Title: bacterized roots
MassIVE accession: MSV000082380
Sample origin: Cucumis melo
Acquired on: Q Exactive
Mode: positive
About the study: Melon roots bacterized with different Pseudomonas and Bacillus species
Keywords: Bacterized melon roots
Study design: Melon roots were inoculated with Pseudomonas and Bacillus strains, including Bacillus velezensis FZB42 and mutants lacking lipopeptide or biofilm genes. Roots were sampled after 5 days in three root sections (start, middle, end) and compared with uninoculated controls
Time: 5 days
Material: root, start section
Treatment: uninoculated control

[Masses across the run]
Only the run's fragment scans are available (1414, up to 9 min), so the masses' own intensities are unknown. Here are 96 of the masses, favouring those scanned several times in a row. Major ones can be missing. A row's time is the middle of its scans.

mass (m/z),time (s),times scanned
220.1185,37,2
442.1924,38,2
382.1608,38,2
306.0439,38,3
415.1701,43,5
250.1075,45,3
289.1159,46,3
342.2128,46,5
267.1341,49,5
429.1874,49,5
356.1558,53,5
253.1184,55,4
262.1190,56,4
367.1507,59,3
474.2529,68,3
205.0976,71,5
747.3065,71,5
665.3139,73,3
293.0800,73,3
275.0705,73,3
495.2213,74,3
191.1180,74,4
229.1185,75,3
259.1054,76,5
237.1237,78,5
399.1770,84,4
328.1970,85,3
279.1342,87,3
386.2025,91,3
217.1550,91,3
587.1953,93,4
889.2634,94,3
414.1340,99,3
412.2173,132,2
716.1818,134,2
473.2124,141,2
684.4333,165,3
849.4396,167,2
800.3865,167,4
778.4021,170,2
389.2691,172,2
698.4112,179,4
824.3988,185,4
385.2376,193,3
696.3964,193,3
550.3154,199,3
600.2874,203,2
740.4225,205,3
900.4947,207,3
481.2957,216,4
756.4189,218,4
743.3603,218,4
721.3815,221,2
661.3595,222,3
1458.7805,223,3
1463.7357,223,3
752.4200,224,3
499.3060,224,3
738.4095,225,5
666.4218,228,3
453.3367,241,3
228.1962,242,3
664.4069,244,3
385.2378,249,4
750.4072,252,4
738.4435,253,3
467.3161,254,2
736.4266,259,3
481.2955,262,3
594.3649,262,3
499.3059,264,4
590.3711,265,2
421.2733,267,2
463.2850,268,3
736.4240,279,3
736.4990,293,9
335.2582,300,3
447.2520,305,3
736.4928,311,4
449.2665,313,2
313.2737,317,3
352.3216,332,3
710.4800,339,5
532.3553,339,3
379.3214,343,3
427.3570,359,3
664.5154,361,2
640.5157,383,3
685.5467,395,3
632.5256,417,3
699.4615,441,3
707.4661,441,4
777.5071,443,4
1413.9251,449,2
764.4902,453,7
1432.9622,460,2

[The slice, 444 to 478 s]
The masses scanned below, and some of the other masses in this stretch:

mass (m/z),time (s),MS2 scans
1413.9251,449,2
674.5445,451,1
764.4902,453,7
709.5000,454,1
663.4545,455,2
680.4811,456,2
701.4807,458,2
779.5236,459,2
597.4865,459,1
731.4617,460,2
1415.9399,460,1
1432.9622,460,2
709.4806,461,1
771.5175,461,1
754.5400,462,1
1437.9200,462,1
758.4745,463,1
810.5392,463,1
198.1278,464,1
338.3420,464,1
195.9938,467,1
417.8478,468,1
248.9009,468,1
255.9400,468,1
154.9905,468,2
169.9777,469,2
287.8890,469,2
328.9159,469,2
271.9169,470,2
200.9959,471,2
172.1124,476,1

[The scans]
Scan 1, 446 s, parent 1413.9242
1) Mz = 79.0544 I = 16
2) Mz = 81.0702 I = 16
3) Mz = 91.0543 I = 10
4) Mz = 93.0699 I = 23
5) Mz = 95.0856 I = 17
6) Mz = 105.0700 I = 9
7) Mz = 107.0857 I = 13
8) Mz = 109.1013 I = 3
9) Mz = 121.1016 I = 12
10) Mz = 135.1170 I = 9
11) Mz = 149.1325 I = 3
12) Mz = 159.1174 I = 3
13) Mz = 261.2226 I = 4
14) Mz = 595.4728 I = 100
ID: Tentative composition C80H135O16P2+. This ion alone may not settle the call. Estimated probability 0.89.
Assigned peaks:
  79.0544 C6H7+
  81.0702 C6H9+
  91.0543 C7H7+
  93.0699 C7H9+
  95.0856 C7H11+
  105.0700 C8H9+
  107.0857 C8H11+
  135.1170 C10H15+

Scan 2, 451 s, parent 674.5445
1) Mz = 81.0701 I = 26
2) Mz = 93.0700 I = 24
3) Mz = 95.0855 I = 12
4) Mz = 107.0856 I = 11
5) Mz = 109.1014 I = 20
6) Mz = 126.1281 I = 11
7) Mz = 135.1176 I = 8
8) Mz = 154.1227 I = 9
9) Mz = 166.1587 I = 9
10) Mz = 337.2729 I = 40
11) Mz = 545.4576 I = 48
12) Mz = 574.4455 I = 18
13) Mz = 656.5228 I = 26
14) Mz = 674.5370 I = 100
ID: Low-mass fragments fit 166.1587 C11H20N+, 154.1227 C9H16NO+, 135.1176 C10H15+, 126.1281 C8H16N+, 109.1014 C8H13+, 107.0856 C8H11+, 95.0855 C7H11+, 93.0700 C7H9+, 81.0701 C6H9+.

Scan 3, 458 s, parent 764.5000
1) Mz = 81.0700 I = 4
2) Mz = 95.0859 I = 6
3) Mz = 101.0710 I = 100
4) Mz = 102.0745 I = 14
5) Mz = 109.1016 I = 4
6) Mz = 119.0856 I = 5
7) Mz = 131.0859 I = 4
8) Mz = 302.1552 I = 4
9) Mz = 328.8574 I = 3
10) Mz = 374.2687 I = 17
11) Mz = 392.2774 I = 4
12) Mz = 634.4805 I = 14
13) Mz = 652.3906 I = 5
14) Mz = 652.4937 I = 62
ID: Low-mass fragments fit 101.0710 C4H9N2O+, 95.0859 C7H11+.

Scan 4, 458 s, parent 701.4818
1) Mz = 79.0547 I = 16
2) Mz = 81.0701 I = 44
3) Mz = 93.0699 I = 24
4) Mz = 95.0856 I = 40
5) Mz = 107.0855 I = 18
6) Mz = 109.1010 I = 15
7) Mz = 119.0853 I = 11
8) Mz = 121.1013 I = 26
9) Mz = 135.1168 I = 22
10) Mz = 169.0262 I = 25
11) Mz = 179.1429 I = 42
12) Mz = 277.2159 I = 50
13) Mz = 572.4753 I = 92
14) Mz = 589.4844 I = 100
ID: Low-mass fragments fit 135.1168 C10H15+, 119.0853 C9H11+, 109.1010 C8H13+, 107.0855 C8H11+, 95.0856 C7H11+, 93.0699 C7H9+, 81.0701 C6H9+, 79.0547 C6H7+.

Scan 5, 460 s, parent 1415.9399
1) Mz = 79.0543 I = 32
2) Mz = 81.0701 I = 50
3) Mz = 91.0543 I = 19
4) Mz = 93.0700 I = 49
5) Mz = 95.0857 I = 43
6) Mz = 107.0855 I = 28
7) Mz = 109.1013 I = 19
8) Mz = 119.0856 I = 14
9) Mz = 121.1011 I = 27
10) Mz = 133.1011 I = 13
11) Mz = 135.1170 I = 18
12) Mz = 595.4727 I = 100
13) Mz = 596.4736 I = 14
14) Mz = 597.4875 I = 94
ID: Low-mass fragments fit 135.1170 C10H15+, 133.1011 C10H13+, 119.0856 C9H11+, 109.1013 C8H13+, 107.0855 C8H11+, 95.0857 C7H11+, 93.0700 C7H9+, 91.0543 C7H7+, 81.0701 C6H9+, 79.0543 C6H7+. Possible markers: 91.0543 (benzyl or tropylium).

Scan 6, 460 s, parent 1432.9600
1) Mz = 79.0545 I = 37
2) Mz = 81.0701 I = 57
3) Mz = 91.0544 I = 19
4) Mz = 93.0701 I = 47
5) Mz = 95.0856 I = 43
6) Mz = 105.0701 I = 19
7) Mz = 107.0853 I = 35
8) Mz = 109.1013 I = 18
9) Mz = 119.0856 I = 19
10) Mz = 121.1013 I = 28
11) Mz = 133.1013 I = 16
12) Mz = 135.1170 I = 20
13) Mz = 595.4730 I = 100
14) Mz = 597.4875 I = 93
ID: Low-mass fragments fit 135.1170 C10H15+, 133.1013 C10H13+, 119.0856 C9H11+, 109.1013 C8H13+, 107.0853 C8H11+, 105.0701 C8H9+, 95.0856 C7H11+, 93.0701 C7H9+, 91.0544 C7H7+, 81.0701 C6H9+, 79.0545 C6H7+. Possible markers: 91.0544 (benzyl or tropylium).

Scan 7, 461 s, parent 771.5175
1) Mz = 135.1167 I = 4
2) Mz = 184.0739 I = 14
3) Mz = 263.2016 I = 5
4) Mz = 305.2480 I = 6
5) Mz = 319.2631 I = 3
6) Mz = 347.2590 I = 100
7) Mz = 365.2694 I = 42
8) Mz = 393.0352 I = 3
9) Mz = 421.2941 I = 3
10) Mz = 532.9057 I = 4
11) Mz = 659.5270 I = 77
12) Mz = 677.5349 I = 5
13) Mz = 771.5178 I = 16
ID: Tentative composition C40H77NaO10P+. Estimated probability 0.61.
Assigned peaks:
  135.1167 C10H15+
  263.2016 C17H27O2+
  305.2480 C20H33O2+
  347.2590 C22H35O3+
  365.2694 C22H37O4+
  677.5349 C39H74NaO7+
  771.5178 precursor

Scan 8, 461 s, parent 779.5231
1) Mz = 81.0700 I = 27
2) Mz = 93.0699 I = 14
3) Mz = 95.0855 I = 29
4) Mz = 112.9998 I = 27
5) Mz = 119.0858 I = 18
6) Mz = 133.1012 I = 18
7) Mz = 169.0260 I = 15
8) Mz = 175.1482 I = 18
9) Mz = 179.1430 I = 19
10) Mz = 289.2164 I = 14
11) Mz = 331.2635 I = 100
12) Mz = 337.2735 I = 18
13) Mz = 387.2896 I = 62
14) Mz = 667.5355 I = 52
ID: Low-mass fragments fit 133.1012 C10H13+, 119.0858 C9H11+, 95.0855 C7H11+, 93.0699 C7H9+, 81.0700 C6H9+.

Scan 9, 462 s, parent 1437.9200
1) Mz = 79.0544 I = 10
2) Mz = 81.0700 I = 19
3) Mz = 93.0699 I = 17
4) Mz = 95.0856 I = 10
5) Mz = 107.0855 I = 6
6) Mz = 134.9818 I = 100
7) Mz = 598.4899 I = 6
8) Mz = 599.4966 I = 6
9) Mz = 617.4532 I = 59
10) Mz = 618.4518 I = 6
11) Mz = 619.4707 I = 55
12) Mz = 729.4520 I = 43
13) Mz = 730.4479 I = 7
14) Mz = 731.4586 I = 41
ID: Low-mass fragments fit 107.0855 C8H11+, 95.0856 C7H11+, 93.0699 C7H9+, 81.0700 C6H9+, 79.0544 C6H7+.

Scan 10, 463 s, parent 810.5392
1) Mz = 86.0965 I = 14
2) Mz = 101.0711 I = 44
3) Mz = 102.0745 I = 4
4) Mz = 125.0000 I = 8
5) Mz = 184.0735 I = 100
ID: Low-mass fragments fit 101.0711 C4H9N2O+, 86.0965 C5H12N+.

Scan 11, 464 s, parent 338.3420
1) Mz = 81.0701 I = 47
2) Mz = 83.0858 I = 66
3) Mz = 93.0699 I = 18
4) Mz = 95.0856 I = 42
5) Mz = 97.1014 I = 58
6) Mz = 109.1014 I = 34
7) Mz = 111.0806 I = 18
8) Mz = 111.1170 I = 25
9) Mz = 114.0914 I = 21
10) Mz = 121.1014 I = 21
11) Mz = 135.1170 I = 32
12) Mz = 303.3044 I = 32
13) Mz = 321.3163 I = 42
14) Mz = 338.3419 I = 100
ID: C22H44NO+; most likely C22H43NO as [M+H]+. No structure assigned. Estimated probability 0.97.
Assigned peaks:
  81.0701 C6H9+
  83.0858 C6H11+
  93.0699 C7H9+
  95.0856 C7H11+
  97.1014 C7H13+
  109.1014 C8H13+
  111.0806 C7H11O+
  111.1170 C8H15+
  114.0914 C6H12NO+
  135.1170 C10H15+
  303.3044 C22H39+
  321.3163 C22H41O+
  338.3419 precursor

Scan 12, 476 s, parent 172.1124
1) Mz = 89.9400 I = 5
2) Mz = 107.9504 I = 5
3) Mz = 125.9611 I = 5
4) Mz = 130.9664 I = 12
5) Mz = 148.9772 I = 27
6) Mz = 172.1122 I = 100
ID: Likely inorganic or metal-containing ion. Estimated probability 0.80.

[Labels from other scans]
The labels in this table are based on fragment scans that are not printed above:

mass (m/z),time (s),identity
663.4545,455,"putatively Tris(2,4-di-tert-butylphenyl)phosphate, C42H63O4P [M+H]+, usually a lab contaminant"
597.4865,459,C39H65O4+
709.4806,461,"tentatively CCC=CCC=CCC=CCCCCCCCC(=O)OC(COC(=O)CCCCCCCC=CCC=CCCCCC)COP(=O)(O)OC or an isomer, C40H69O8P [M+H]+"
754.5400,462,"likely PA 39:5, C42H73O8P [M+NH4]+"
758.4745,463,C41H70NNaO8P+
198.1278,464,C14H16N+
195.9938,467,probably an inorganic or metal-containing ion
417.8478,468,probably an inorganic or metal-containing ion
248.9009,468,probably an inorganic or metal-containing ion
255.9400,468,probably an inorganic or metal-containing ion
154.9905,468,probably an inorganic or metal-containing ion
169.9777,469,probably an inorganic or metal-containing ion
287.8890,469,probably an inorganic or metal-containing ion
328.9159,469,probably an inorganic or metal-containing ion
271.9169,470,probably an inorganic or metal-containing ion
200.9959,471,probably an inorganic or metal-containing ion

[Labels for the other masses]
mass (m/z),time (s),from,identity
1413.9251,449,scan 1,tentatively C80H135O16P2+
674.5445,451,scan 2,not assigned
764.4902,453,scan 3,not assigned
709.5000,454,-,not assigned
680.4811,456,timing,"probably [M+NH4]+ of the molecule that gives 663.4545 (putatively Tris(2,4-di-tert-butylphenyl)phosphate), usually a lab contaminant"
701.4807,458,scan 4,not assigned
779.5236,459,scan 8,not assigned
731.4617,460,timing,probably [M+Na]+ of the molecule that gives 709.4806 (C40H69O8P)
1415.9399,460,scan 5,not assigned
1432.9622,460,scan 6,not assigned
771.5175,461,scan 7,tentatively C40H77NaO10P+
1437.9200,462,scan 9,not assigned
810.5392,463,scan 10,not assigned
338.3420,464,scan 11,probably C22H43NO [M+H]+
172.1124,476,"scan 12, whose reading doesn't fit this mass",not assigned

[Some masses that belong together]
- At 455 s, 2 masses probably come from one molecule, putatively Tris(2,4-di-tert-butylphenyl)phosphate (C42H63O4P), usually a lab contaminant: 663.4545 [M+H]+ and 680.4811 [M+NH4]+.
- At 461 s, 2 masses probably come from one molecule, tentatively CCC=CCC=CCC=CCCCCCCCC(=O)OC(COC(=O)CCCCCCCC=CCC=CCCCCC)COP(=O)(O)OC or an isomer (C40H69O8P): 709.4806 [M+H]+ and 731.4617 [M+Na]+.